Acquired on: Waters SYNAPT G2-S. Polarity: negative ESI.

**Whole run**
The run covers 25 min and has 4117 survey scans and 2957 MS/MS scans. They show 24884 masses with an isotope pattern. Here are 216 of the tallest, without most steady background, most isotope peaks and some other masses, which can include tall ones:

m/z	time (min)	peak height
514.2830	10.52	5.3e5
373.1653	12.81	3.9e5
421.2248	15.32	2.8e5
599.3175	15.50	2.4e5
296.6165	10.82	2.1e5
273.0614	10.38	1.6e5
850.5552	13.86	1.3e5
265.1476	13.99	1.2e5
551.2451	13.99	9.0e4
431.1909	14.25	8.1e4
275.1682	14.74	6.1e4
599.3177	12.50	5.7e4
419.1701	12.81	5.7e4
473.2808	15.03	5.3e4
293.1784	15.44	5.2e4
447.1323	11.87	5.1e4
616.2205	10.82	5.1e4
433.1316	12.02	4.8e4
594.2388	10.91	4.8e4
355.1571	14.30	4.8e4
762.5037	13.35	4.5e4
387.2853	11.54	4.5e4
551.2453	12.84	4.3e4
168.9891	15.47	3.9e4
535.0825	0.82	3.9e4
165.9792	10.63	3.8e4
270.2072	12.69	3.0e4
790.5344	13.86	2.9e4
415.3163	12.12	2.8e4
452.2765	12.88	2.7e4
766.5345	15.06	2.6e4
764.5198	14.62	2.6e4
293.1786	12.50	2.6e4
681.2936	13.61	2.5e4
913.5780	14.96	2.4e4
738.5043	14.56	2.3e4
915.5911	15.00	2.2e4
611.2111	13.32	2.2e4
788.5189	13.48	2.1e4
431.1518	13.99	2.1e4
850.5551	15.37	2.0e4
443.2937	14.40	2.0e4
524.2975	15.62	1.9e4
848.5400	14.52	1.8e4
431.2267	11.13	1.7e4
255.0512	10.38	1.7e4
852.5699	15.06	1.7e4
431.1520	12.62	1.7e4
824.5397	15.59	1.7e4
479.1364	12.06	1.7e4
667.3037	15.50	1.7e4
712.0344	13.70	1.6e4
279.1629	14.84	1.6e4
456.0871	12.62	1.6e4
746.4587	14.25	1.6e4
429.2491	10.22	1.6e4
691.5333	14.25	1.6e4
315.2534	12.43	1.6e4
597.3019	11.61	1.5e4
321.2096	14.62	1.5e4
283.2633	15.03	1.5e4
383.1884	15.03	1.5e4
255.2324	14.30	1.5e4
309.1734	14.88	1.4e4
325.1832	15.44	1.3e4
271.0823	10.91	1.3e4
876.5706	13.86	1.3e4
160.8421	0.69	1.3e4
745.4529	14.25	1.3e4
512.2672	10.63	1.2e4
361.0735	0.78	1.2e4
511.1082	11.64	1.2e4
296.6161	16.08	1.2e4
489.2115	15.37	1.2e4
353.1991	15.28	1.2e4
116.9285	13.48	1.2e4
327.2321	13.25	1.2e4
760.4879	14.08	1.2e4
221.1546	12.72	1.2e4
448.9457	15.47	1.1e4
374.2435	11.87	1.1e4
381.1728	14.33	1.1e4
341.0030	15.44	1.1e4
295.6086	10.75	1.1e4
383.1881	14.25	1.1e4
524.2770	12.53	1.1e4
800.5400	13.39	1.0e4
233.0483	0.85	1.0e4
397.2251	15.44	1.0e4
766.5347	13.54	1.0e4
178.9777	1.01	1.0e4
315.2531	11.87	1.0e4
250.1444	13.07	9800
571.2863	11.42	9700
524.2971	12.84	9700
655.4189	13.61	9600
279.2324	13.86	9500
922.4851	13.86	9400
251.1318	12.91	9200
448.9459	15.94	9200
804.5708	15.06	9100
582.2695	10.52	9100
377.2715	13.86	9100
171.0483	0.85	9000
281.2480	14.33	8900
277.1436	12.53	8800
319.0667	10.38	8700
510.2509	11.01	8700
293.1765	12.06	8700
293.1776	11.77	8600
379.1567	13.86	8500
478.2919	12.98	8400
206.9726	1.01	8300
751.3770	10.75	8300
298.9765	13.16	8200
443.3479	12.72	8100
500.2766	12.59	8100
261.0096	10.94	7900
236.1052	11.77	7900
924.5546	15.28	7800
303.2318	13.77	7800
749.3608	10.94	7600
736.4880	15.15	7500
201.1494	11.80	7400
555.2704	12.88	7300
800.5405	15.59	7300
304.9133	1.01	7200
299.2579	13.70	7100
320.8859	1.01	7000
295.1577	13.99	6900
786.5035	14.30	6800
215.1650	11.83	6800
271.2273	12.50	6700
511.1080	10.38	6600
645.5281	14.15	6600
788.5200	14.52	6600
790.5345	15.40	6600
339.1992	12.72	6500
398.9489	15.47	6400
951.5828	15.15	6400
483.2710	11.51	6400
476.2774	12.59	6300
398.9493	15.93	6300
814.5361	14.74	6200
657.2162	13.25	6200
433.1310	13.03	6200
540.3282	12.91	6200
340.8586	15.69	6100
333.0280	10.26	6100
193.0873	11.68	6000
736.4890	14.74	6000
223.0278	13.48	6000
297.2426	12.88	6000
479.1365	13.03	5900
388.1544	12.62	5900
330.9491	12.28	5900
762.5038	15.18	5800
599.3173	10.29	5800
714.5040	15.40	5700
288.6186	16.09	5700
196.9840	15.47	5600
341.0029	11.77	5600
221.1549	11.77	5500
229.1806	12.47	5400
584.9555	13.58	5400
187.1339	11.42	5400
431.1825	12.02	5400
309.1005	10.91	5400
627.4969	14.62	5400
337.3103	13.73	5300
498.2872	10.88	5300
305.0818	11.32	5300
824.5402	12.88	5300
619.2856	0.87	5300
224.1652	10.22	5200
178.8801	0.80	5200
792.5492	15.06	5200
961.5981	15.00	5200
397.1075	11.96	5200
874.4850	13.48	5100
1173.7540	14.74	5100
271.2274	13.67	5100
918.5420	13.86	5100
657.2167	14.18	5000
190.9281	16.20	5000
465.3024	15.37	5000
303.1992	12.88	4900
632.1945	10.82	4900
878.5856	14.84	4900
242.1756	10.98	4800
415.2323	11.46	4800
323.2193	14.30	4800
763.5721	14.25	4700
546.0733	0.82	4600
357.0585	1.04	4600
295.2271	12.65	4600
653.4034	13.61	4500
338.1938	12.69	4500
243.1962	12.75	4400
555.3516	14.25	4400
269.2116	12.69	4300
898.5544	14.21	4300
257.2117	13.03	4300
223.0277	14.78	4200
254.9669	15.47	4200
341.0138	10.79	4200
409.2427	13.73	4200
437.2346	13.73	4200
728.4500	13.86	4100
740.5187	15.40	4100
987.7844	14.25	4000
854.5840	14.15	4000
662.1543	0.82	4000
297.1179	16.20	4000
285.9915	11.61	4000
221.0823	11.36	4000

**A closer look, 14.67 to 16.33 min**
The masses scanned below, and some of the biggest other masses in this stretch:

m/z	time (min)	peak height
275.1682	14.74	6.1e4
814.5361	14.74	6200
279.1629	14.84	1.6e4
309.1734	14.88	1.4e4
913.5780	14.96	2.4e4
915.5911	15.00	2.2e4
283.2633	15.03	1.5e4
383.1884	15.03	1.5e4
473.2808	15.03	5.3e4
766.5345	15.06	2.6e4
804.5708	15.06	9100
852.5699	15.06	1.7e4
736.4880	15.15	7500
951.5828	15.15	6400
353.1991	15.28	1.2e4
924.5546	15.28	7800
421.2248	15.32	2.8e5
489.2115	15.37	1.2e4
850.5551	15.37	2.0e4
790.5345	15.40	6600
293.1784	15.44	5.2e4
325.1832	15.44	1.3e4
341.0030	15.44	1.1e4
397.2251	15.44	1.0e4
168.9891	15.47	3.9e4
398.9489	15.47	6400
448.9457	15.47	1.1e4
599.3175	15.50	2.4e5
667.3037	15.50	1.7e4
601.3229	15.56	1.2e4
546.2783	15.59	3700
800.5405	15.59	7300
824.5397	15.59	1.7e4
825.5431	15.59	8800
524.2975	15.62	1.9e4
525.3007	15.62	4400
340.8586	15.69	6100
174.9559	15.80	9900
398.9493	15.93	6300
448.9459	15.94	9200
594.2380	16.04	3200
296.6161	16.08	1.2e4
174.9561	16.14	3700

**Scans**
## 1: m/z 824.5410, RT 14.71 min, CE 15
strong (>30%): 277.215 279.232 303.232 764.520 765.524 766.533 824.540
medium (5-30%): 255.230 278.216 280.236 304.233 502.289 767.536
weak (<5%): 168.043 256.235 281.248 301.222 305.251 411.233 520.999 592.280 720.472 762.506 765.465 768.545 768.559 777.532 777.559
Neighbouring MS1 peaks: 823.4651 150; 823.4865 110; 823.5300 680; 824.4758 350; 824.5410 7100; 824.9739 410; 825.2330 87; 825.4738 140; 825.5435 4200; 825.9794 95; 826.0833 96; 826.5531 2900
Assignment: Fragments are those of a phosphatidylcholine. Mass fits PC 18:2_18:3, C44H78NO8P, as [M+HCOO]-. Chain lengths come from the fragments; sn-positions and double-bond positions are open.

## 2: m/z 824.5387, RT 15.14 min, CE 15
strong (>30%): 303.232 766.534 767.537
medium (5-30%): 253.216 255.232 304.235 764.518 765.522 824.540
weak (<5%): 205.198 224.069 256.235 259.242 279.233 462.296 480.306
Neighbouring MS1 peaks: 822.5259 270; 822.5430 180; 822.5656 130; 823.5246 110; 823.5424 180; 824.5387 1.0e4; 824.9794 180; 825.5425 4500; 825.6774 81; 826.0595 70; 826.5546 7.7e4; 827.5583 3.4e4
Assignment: Fragments are those of a phosphatidylcholine. Mass fits PC 16:1_20:4, C44H78NO8P, as [M+HCOO]-.

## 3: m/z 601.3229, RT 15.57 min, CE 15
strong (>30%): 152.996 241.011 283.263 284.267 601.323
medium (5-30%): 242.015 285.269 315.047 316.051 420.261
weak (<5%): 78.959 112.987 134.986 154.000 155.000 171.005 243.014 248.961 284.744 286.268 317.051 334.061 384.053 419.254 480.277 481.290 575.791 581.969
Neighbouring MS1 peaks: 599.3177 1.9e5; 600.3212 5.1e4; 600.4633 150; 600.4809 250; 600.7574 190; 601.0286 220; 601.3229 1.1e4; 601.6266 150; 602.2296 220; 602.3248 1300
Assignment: Tentative composition C27H52O12P-. The selected precursor is its M+2 isotope peak.

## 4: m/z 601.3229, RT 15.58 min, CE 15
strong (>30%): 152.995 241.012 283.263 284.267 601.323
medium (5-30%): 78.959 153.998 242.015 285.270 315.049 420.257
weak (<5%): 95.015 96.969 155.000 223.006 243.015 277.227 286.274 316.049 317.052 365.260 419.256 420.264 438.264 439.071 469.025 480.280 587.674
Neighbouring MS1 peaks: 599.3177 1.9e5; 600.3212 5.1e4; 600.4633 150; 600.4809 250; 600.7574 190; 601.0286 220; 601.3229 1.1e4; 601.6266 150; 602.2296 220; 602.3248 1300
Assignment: Tentative composition C27H52O12P-. The selected precursor is its M+2 isotope peak.

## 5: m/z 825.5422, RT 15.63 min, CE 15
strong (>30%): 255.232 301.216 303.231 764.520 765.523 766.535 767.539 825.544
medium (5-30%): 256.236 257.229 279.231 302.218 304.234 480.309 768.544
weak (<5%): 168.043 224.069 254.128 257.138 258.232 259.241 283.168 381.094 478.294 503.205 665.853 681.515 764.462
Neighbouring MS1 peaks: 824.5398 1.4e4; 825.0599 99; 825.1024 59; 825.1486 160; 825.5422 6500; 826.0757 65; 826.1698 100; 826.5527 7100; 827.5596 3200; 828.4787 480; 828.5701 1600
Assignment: Losses from the precursor: C2H4O2 to 765.523. Probably PC 36:5, C44H78NO8P, as [M+HCOO]-. The selected precursor is its M+1 isotope peak. (p = 0.87)

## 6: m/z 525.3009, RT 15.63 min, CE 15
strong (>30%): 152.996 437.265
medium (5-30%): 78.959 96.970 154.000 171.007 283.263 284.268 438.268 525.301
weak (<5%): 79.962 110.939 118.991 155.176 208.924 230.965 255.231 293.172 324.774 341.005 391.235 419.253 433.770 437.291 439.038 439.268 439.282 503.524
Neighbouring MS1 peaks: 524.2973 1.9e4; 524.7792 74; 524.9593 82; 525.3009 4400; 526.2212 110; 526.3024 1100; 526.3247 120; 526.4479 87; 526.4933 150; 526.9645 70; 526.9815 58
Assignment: Probably LPS 18:0, C24H48NO9P, as [M-H]-. The selected precursor is its M+1 isotope peak. (p = 0.70)

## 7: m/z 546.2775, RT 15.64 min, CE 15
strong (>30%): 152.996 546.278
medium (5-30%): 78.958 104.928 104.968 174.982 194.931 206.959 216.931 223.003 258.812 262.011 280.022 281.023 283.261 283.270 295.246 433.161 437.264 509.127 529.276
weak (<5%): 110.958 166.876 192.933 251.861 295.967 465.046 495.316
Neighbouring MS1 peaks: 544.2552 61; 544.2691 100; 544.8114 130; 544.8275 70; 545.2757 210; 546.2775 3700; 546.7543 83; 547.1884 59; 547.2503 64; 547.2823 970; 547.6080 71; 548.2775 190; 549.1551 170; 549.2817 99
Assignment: Tentative composition C24H46NNaO9P-. Another ion of the same compound would help confirm this.

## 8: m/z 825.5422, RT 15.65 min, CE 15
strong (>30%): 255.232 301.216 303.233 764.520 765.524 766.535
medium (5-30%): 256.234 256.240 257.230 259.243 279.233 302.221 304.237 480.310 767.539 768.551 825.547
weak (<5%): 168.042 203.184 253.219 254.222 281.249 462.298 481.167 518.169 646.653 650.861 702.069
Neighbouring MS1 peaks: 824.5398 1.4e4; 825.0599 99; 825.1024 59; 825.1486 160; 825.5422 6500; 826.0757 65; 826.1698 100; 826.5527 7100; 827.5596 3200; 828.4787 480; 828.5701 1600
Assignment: Losses from the precursor: C2H4O2 to 765.524. Probably PC 36:5, C44H78NO8P, as [M+HCOO]-. The selected precursor is its M+1 isotope peak. (p = 0.86)

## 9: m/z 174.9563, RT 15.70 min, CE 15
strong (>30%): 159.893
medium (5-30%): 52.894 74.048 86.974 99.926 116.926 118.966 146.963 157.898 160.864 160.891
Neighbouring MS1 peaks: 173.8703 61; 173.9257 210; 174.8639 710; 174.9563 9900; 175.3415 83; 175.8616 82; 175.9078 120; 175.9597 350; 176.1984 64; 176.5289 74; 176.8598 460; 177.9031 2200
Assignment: Tentative composition CH5O6P2-. A better scan would help confirm this. Much of the strong signal is not assigned to this ion.

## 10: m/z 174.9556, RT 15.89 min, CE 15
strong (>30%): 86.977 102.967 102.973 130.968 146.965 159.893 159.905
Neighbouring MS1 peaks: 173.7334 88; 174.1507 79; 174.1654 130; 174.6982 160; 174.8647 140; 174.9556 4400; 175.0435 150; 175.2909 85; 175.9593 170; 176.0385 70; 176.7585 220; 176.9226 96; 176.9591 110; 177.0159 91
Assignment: Tentative composition CH5O6P2-. A better scan would help confirm this. Much of the strong signal is not assigned to this ion.

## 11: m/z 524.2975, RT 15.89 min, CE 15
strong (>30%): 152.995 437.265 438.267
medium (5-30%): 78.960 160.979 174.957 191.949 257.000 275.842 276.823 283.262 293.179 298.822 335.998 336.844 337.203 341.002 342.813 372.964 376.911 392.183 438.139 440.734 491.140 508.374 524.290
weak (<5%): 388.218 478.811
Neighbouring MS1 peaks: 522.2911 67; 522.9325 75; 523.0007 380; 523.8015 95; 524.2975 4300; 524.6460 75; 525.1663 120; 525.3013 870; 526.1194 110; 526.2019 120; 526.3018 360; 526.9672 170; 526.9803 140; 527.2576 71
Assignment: Composition C24H47NO9P-; not identified further. A better scan would help confirm this.

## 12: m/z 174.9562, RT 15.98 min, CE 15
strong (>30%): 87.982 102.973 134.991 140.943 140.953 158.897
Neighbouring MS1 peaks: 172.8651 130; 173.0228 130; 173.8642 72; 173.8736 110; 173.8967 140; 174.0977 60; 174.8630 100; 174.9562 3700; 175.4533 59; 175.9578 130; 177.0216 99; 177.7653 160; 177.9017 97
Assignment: Tentative composition CH5O6P2-. Much of the strong signal is not assigned to this ion.

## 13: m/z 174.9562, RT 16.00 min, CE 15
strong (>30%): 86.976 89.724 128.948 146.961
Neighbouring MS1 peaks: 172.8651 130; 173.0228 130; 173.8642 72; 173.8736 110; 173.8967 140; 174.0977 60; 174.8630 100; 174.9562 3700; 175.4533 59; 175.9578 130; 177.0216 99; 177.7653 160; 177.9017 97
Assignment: Losses from the precursor: CO to 146.961. Tentative composition CH5O6P2-. A better scan would help confirm this. Much of the strong signal is not assigned to this ion.

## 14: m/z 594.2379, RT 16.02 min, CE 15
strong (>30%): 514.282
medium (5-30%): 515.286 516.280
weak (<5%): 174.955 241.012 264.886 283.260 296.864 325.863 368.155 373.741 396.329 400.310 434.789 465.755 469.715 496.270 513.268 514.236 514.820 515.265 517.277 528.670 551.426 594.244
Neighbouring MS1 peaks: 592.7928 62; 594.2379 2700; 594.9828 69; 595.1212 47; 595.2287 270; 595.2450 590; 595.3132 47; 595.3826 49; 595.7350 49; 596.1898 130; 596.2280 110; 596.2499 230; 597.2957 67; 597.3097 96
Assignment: Losses from the precursor: SO3 to 514.282. Tentative composition C26H44NO10S2-. (p = 0.66). Likely class: Steroids and steroid derivatives.
Candidates for C26H45NO10S2 [M-H]-, with the chance of each: 3-Sulfocholyltaurine, CC(CCC(=O)NCCS(=O)(=O)O)C1CCC2C3C(O)CC4CC(OS(=O)(=O)O)CCC4(C)C3CC(O)C12C: 9%; CC(CCC(=O)NCCS(=O)(=O)O)C1CCC2C3C(OS(=O)(=O)O)C(O)C4CC(O)CCC4(C)C3CCC12C: 5%; CC(CCC(=O)NCCS(=O)(=O)O)C1CCC2C3C(OS(=O)(=O)O)CC4CC(O)CCC4(C)C3CC(O)C12C: 3%; something else: 83%

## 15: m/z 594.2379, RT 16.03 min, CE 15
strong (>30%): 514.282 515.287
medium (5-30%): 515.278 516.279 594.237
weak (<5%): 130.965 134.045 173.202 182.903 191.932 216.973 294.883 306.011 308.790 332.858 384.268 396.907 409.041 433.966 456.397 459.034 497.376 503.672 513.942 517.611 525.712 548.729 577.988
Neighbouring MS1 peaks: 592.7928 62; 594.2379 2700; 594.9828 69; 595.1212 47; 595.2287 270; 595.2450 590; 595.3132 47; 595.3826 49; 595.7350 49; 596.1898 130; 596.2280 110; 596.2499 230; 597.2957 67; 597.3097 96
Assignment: Losses from the precursor: SO3 to 514.282. Tentative composition C26H44NO10S2-. (p = 0.66).
Candidates for C26H45NO10S2 [M-H]-, with the chance of each: 3-Sulfocholyltaurine, CC(CCC(=O)NCCS(=O)(=O)O)C1CCC2C3C(O)CC4CC(OS(=O)(=O)O)CCC4(C)C3CC(O)C12C: 9%; CC(CCC(=O)NCCS(=O)(=O)O)C1CCC2C3C(OS(=O)(=O)O)C(O)C4CC(O)CCC4(C)C3CCC12C: 5%; CC(CCC(=O)NCCS(=O)(=O)O)C1CCC2C3C(OS(=O)(=O)O)CC4CC(O)CCC4(C)C3CC(O)C12C: 3%; something else: 83%

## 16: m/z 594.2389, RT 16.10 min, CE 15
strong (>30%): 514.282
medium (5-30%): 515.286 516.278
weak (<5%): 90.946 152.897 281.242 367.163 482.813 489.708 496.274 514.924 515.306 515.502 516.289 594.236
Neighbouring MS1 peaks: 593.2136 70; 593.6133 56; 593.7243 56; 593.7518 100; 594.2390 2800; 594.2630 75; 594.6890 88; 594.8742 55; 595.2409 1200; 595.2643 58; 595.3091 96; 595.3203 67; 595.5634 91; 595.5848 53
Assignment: Tentative composition C26H44NO10S2-. (p = 0.66).
Candidates for C26H45NO10S2 [M-H]-, with the chance of each: 3-Sulfocholyltaurine, CC(CCC(=O)NCCS(=O)(=O)O)C1CCC2C3C(O)CC4CC(OS(=O)(=O)O)CCC4(C)C3CC(O)C12C: 9%; CC(CCC(=O)NCCS(=O)(=O)O)C1CCC2C3C(OS(=O)(=O)O)C(O)C4CC(O)CCC4(C)C3CCC12C: 5%; CC(CCC(=O)NCCS(=O)(=O)O)C1CCC2C3C(OS(=O)(=O)O)CC4CC(O)CCC4(C)C3CC(O)C12C: 3%; something else: 83%

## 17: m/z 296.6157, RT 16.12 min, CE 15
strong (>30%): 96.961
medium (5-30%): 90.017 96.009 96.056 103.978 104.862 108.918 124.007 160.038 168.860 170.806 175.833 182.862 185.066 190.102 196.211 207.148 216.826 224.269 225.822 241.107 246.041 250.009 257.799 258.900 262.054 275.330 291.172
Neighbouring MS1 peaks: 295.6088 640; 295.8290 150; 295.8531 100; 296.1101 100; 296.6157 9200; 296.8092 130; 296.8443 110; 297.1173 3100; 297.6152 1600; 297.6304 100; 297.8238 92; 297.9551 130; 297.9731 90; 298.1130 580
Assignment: Not annotated.

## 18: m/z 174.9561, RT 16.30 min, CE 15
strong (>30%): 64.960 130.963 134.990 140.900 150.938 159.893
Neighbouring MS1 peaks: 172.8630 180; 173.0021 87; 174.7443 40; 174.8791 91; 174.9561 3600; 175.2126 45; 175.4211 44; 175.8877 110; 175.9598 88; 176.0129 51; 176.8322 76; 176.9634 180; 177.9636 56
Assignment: Tentative composition CH5O6P2-. Much of the strong signal is not assigned to this ion.

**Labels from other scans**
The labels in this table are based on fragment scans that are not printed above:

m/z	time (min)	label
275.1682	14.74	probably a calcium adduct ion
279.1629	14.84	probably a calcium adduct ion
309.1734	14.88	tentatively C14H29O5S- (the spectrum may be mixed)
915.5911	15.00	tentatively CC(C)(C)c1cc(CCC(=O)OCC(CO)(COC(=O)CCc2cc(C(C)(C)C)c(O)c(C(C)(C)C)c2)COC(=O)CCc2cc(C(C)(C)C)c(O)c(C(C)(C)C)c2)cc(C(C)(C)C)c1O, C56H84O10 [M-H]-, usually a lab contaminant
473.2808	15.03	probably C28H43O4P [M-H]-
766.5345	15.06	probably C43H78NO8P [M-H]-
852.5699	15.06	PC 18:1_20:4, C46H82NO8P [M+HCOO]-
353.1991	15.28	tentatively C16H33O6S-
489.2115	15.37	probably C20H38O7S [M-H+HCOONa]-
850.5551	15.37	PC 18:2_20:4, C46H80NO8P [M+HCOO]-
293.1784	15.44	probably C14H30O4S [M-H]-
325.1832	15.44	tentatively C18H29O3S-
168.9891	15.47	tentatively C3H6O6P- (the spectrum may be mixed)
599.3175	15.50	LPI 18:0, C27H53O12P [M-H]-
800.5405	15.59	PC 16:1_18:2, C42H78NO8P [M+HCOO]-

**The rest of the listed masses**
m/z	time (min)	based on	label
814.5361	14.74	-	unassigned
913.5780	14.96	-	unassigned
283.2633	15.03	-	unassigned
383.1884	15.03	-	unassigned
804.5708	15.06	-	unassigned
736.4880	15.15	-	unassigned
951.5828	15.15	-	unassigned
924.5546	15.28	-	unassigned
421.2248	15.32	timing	probably [M-H]- of the molecule that gives 489.2115 (C20H38O7S)
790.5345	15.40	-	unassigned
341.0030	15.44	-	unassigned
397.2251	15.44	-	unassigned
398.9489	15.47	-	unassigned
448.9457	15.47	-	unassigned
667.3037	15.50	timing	probably [M-H+HCOONa]- of the molecule that gives 599.3175 (LPI 18:0)
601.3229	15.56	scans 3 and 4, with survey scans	probably an isotope peak of 599.3175
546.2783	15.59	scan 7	tentatively C24H46NNaO9P-
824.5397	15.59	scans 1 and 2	PC 18:2_18:3, C44H78NO8P [M+HCOO]-
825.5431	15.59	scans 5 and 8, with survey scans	probably an isotope peak of 824.5397
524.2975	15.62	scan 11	probably C24H47NO9P-
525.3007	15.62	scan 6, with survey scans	probably an isotope peak of 524.2975
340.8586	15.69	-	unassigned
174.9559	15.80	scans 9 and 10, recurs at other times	tentatively CH5O6P2- (the spectrum may be mixed) (perhaps background, or a peak's tail)
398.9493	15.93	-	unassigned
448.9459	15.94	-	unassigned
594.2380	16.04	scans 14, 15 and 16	tentatively C26H44NO10S2-
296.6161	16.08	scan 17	unassigned
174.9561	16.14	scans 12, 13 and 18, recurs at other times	tentatively CH5O6P2- (the spectrum may be mixed) (perhaps background, or a peak's tail)

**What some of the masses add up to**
- At 15.37 min, 2 masses probably come from one molecule, C20H38O7S: 489.2115 [M-H+HCOONa]- and 421.2248 [M-H]-.
- At 15.50 min, 2 masses probably come from one molecule, LPI 18:0 (C27H53O12P): 599.3175 [M-H]- and 667.3037 [M-H+HCOONa]-.